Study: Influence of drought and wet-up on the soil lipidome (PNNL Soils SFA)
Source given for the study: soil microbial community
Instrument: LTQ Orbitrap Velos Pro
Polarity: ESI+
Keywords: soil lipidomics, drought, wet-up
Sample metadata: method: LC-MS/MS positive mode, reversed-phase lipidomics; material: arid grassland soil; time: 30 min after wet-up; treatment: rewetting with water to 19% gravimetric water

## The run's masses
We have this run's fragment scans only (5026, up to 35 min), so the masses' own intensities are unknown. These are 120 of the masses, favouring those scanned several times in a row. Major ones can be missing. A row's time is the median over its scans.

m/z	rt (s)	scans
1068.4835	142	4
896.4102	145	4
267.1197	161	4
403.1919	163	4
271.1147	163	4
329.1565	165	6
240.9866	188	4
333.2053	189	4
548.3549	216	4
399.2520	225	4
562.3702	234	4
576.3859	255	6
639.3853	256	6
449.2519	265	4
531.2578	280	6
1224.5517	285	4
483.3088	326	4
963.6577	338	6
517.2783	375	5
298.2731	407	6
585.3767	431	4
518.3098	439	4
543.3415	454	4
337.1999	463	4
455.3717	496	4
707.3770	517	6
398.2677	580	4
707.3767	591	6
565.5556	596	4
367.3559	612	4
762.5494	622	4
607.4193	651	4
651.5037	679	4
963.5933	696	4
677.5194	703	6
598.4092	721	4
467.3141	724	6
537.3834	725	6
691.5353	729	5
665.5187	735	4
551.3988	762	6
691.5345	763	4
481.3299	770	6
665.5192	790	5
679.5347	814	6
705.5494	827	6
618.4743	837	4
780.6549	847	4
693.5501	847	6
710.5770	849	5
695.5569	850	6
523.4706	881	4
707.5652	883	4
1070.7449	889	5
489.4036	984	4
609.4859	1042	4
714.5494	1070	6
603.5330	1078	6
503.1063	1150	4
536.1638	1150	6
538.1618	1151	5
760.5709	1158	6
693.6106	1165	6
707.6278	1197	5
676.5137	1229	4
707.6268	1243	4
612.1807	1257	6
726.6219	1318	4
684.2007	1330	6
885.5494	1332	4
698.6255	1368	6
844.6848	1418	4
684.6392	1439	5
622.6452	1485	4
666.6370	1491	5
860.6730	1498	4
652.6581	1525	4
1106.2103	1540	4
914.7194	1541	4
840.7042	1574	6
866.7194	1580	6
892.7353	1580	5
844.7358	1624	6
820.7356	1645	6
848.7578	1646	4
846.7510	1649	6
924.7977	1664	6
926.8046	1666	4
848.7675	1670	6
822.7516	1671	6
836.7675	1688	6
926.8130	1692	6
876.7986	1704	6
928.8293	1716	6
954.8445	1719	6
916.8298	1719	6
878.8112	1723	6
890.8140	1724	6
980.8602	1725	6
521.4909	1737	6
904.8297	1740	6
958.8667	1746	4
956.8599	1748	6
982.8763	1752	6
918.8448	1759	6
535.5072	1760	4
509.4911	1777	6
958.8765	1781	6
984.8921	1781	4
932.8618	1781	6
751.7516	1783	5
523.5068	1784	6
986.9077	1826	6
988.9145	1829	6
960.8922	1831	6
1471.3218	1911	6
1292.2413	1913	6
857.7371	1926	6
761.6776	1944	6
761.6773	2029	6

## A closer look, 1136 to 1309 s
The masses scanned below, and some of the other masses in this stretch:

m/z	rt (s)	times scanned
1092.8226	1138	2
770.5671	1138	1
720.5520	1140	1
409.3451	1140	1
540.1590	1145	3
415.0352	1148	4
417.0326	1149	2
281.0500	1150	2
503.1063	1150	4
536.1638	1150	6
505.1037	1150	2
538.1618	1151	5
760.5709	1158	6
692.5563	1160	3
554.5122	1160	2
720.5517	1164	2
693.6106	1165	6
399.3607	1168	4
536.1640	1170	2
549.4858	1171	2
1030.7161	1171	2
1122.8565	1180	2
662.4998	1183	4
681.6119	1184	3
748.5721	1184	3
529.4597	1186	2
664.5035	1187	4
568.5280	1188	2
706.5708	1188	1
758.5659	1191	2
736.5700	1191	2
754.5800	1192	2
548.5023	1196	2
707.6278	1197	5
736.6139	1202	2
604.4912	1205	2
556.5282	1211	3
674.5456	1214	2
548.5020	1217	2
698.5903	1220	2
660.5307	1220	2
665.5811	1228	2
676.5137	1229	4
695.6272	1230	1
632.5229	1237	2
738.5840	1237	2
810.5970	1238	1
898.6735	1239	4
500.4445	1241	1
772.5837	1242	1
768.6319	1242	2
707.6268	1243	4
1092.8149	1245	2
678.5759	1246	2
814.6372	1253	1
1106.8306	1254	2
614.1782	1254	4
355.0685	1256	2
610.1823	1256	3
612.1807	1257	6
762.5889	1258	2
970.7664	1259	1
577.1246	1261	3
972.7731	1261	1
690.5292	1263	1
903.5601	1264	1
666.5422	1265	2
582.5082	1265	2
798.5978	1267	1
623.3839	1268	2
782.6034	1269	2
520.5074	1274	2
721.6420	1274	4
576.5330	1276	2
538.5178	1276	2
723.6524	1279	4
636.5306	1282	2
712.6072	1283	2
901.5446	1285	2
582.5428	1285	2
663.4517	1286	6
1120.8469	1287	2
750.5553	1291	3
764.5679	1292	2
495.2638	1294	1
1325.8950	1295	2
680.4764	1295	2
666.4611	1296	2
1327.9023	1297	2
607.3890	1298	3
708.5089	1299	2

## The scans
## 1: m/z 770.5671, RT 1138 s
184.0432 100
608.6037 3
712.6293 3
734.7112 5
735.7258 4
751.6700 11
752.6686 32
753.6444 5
Tentative composition C43H81NO8P+. Class: Glycerophospholipids.

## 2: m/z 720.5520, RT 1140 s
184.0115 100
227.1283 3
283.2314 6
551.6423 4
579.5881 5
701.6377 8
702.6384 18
Tentative composition C39H79NO8P+. A better scan would help confirm this.

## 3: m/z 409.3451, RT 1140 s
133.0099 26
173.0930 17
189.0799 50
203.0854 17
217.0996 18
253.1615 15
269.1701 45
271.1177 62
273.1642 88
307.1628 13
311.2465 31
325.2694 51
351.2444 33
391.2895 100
Formula: undetermined. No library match.

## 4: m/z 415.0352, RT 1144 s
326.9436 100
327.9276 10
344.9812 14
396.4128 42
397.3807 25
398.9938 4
Likely inorganic or metal-containing ion. A better scan would help confirm this.

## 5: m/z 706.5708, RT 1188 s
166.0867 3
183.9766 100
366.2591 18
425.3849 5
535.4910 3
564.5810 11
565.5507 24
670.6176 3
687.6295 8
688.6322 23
Losses from the precursor: C2H8NO4P to 565.5507. Tentative composition C39H81NO7P+. A better scan would help confirm this.

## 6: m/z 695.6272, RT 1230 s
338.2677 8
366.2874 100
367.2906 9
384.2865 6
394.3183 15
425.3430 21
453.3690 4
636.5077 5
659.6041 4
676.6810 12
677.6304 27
Tentative formulas, best first: C42H83N2O5+ 0.51. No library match.

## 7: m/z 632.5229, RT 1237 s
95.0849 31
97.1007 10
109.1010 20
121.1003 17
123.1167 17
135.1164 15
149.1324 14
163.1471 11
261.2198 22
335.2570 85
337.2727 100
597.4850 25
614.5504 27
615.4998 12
Fragments: 597.4850 C39H65O4+, 337.2727 C21H37O3+, 335.2570 C21H35O3+, 261.2198 C18H29O+, 109.1010 C8H13+, 95.0849 C7H11+. [M+NH4]+ of DG 18:2_18:3, C39H66O5 (rule-based lipid annotation).

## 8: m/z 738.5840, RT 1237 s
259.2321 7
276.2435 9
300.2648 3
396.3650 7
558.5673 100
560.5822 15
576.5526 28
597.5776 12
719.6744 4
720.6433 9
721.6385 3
The ion is C43H80NO8+. A better scan would help confirm this.

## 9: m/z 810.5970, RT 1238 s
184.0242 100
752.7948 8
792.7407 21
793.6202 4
Likely the lipid PC 38:4 (C46H84NO8P, [M+H]+).

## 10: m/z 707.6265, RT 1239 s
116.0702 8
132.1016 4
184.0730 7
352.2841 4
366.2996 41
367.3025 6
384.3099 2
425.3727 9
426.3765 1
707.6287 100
Tentative formulas, best first: C43H83N2O5+ 0.61. Assuming C43H83N2O5+: fragment formulas: 425.3727 C25H49N2O3+, 366.2996 C22H40NO3+. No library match.

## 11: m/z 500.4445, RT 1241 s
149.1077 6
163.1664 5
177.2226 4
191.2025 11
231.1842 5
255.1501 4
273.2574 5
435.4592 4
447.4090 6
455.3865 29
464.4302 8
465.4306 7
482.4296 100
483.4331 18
Losses from the precursor: C2H7N to 455.3865. Assigned product ions: 455.3865 C31H51O2+, 273.2574 C20H33+. Tentative composition C33H58NO2+.

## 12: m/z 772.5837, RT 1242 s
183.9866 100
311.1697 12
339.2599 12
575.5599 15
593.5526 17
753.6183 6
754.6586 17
Tentative composition C43H83NO8P+. A better scan would help confirm this.

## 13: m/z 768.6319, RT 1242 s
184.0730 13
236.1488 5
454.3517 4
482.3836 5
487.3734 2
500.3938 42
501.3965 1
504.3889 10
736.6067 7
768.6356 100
Losses from the precursor: CH4O to 736.6067. Peaks explained: 736.6067 C44H82NO7+, 504.3889 C27H54NO7+, 500.3938 C28H54NO6+, 482.3836 C28H52NO5+, 454.3517 C26H48NO5+, 236.1488 C10H22NO5+. Tentative composition C45H86NO8+.

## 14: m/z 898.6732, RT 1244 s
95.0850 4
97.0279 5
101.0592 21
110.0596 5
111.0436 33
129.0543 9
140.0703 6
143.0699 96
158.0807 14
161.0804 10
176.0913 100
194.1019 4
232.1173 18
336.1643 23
Fragments with one fitting formula: 158.0807 C7H12NO3+, 143.0699 C7H11O3+, 140.0703 C7H10NO2+, 129.0543 C6H9O3+. Formula: undetermined. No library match.

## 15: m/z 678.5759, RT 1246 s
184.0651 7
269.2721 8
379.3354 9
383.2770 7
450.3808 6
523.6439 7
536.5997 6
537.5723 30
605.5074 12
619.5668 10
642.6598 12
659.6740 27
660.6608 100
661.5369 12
Likely inorganic or metal-containing ion.

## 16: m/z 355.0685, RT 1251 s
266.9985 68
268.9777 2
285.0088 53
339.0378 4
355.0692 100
Likely siloxane background ion.

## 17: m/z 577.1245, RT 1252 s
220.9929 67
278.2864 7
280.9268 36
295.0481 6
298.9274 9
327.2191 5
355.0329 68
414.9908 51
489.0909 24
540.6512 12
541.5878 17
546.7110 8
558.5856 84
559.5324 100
Likely siloxane background ion. A better scan would help confirm this.

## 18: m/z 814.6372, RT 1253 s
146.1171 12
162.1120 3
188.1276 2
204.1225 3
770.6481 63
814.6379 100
Losses from the precursor: CO2 to 770.6481. Fragments with one fitting formula: 146.1171 C7H16NO2+. Formula: undetermined. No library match.

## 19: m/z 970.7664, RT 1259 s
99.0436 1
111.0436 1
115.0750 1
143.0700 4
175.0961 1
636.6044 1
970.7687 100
Fragments with one fitting formula: 143.0700 C7H11O3+, 115.0750 C6H11O2+. Formula: undetermined. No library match.

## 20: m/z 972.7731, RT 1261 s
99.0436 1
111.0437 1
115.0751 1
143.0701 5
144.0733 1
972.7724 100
Fragments with one fitting formula: 143.0701 C7H11O3+, 115.0751 C6H11O2+, 111.0437 C6H7O2+. Formula: undetermined. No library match.

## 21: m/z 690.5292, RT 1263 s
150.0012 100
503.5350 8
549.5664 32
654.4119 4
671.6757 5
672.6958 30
Likely inorganic or metal-containing ion. A better scan would help confirm this.

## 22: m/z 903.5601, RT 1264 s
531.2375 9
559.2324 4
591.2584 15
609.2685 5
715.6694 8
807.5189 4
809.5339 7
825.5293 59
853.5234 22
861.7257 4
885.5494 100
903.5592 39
Losses from the precursor: H2O to 885.5494. C55H75N4O7+; most likely C55H74N4O7 as [M+H]+. No structure assigned. Class: Tetrapyrroles and derivatives.

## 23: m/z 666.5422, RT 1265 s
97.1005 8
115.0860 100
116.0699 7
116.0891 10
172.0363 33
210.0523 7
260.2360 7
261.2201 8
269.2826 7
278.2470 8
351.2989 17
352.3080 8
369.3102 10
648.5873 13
Fragments with one fitting formula: 116.0699 C5H10NO2+, 115.0860 C5H11N2O+, 97.1005 C7H13+. Formula: undetermined. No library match.

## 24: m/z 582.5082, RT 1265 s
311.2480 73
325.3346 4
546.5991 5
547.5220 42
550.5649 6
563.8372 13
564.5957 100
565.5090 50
The ion is C35H68NO5+. A better scan would help confirm this.

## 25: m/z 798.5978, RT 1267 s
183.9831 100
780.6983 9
Tentative composition C45H85NO8P+. A better scan would help confirm this. Some main peaks are unassigned, so the spectrum may be mixed.

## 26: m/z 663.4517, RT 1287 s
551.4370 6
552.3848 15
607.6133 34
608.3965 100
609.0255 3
Likely Tris(2,4-di-tert-butylphenyl)phosphate, CC(C)(C)c1ccc(OP(=O)(Oc2ccc(C(C)(C)C)cc2C(C)(C)C)Oc2ccc(C(C)(C)C)cc2C(C)(C)C)c(C(C)(C)C)c1 (C42H63O4P, [M+H]+). Class: Organic phosphoric acids and derivatives. A better scan would help confirm this.
Candidates for C42H63O4P [M+H]+, with the chance of each: Tris(2,4-di-tert-butylphenyl)phosphate, CC(C)(C)c1ccc(OP(=O)(Oc2ccc(C(C)(C)C)cc2C(C)(C)C)Oc2ccc(C(C)(C)C)cc2C(C)(C)C)c(C(C)(C)C)c1 0.74 | none of these 0.26

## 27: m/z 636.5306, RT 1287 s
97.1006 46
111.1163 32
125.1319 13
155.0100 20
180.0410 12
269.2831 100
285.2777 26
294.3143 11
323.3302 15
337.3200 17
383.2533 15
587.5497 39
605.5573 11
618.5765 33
Fragment formulas: 323.3302 C22H43O+, 285.2777 C18H37O2+, 269.2831 C18H37O+, 155.0100 C3H8O5P+, 111.1163 C8H15+, 97.1006 C7H13+. Likely the lipid PE O-30:0 (C35H74NO6P, [M+H]+).

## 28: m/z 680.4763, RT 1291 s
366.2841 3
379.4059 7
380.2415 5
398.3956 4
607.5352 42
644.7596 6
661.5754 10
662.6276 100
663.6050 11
Tentative composition C42H67NO4P+. This ion alone may not settle the call. Some main peaks are unassigned, so the spectrum may be mixed.

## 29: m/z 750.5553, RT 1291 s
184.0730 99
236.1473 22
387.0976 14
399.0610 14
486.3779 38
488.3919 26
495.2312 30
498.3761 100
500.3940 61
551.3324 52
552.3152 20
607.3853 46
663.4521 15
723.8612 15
Tentative formulas, best first: C40H82NO7P2+ 0.31. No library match.

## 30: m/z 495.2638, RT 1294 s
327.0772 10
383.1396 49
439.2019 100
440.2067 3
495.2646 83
Losses from the precursor: C4H8 to 439.2019. Fragment formulas: 439.2019 C26H32O4P+, 383.1396 C22H24O4P+, 327.0772 C18H16O4P+. Tentatively tris(4-tert-butylphenyl) phosphate, CC(C)(C)c1ccc(OP(=O)(Oc2ccc(C(C)(C)C)cc2)Oc2ccc(C(C)(C)C)cc2)cc1 (C30H39O4P, [M+H]+). Class: Organic phosphoric acids and derivatives.
Candidates for C30H39O4P [M+H]+, with the chance of each: tris(4-tert-butylphenyl) phosphate, CC(C)(C)c1ccc(OP(=O)(Oc2ccc(C(C)(C)C)cc2)Oc2ccc(C(C)(C)C)cc2)cc1 0.54 | Tris(tert-butylphenyl) phosphate, CC(C)(C)c1ccccc1OP(=O)(Oc1ccccc1C(C)(C)C)Oc1ccccc1C(C)(C)C 0.09 | tris[4-(2-methylpropyl)phenyl] phosphate, CC(C)Cc1ccc(OP(=O)(Oc2ccc(CC(C)C)cc2)Oc2ccc(CC(C)C)cc2)cc1 0.06 | none of these 0.31

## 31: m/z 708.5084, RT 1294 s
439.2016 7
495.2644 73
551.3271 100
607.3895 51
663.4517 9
Tentative formulas, best first: C44H71NO4P+ 0.11. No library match.

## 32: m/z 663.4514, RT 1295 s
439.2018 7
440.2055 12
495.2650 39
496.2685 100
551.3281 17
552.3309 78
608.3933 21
Fragment formulas: 551.3281 C34H48O4P+, 495.2650 C30H40O4P+. The ion is C42H64O4P+.

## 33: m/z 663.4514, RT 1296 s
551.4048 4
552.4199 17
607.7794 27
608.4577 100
The ion is C42H64O4P+. A better scan would help confirm this. Some main peaks are unassigned, so the spectrum may be mixed.

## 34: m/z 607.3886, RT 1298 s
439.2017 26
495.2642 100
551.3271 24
Losses from the precursor: C4H8 to 551.3271. Peaks explained: 495.2642 C30H40O4P+, 439.2017 C26H32O4P+. C38H56O4P+; most likely C38H55O4P as [M+H]+. No structure assigned. Class: Organic phosphoric acids and derivatives.
Candidates for C38H55O4P [M+H]+, with the chance of each: CC(C)(C)c1ccc(OP(=O)(Oc2ccc(C(C)(C)C)cc2C(C)(C)C)Oc2ccc(C(C)(C)C)cc2C(C)(C)C)cc1 (in silico) 0.16 | (2-tert-butylphenyl) bis(2,4-ditert-butylphenyl) phosphate, CC(C)(C)c1ccc(OP(=O)(Oc2ccccc2C(C)(C)C)Oc2ccc(C(C)(C)C)cc2C(C)(C)C)c(C(C)(C)C)c1 0.04 | none of these 0.80

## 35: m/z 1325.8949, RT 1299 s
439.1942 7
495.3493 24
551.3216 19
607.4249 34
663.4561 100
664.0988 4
Tentative composition C84H127O8P2+. This ion alone may not settle the call. Some main peaks are unassigned, so the spectrum may be mixed.

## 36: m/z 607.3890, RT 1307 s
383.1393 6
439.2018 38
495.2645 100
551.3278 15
Losses from the precursor: C4H8 to 551.3278. C38H56O4P+; most likely C38H55O4P as [M+H]+. No structure assigned. Class: Organic phosphoric acids and derivatives.
Candidates for C38H55O4P [M+H]+, with the chance of each: CC(C)(C)c1ccc(OP(=O)(Oc2ccc(C(C)(C)C)cc2C(C)(C)C)Oc2ccc(C(C)(C)C)cc2C(C)(C)C)cc1 (in silico) 0.16 | (2-tert-butylphenyl) bis(2,4-ditert-butylphenyl) phosphate, CC(C)(C)c1ccc(OP(=O)(Oc2ccccc2C(C)(C)C)Oc2ccc(C(C)(C)C)cc2C(C)(C)C)c(C(C)(C)C)c1 0.04 | none of these 0.80

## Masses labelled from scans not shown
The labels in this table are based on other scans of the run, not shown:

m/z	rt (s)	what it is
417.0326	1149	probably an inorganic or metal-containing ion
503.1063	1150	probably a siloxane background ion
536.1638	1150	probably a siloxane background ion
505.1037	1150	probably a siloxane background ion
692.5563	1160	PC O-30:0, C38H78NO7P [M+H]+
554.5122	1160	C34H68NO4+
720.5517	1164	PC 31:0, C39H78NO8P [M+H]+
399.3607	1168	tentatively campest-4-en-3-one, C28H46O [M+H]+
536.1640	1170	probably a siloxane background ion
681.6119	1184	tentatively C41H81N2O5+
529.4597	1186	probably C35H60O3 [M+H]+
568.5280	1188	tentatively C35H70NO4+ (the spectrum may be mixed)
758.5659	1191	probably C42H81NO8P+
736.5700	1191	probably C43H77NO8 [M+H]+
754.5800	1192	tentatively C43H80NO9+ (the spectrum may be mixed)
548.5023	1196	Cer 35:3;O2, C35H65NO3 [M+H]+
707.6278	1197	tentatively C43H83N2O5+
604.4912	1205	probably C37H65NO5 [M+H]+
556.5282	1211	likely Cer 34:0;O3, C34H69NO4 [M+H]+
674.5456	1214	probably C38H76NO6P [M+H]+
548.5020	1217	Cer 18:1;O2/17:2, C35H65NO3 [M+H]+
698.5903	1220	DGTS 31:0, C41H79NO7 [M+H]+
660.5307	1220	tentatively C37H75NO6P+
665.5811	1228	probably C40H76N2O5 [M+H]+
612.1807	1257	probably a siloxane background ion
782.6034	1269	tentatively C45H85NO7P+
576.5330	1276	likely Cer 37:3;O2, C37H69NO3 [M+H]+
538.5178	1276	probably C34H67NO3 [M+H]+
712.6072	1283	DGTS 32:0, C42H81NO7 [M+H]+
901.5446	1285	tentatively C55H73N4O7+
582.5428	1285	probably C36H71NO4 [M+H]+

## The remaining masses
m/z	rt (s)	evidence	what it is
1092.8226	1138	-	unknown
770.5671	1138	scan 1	tentatively C43H81NO8P+
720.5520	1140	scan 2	tentatively C39H79NO8P+
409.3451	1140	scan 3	unknown
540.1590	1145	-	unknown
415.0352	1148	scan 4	probably an inorganic or metal-containing ion
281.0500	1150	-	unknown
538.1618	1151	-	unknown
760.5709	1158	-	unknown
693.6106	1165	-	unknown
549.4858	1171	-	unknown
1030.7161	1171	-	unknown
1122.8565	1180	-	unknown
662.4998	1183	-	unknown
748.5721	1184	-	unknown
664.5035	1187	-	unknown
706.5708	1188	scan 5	tentatively C39H81NO7P+
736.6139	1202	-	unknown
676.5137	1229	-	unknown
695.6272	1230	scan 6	unknown
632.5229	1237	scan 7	DG 18:2_18:3, C39H66O5 [M+NH4]+
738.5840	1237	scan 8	probably C43H80NO8+
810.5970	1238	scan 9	likely PC 38:4, C46H84NO8P [M+H]+
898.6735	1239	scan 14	unknown
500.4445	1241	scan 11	tentatively C33H58NO2+
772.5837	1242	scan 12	tentatively C43H83NO8P+
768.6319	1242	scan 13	tentatively C45H86NO8+
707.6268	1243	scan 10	unknown
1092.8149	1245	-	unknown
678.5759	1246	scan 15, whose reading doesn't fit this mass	unknown
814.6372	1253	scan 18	unknown
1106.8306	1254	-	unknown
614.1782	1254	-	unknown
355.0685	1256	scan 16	probably a siloxane background ion
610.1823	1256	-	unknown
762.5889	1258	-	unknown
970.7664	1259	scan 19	unknown
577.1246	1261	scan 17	probably a siloxane background ion
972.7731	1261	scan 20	unknown
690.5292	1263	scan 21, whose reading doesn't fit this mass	unknown
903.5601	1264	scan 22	probably C55H74N4O7 [M+H]+
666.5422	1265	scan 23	unknown
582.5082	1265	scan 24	probably C35H68NO5+
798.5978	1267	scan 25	tentatively C45H85NO8P+ (the spectrum may be mixed)
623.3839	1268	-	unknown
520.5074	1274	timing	probably [M+H-H2O]+ of the molecule that gives 538.5178 (C34H67NO3)
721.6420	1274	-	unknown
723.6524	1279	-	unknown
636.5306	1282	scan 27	likely PE O-30:0, C35H74NO6P [M+H]+
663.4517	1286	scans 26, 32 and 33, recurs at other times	likely Tris(2,4-di-tert-butylphenyl)phosphate, C42H63O4P [M+H]+, usually a lab contaminant (perhaps background, or a peak's tail)
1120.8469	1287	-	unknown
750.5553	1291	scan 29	unknown
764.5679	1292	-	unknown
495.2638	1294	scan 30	tentatively tris(4-tert-butylphenyl) phosphate, C30H39O4P [M+H]+, usually a lab contaminant
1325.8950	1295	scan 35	tentatively C84H127O8P2+ (the spectrum may be mixed)
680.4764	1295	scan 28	tentatively C42H67NO4P+ (the spectrum may be mixed)
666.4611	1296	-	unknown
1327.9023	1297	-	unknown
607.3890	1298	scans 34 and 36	probably C38H55O4P [M+H]+
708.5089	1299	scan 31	unknown

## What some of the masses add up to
- At 1276 s, 2 masses probably come from one molecule, C34H67NO3: 538.5178 [M+H]+ and 520.5074 [M+H-H2O]+.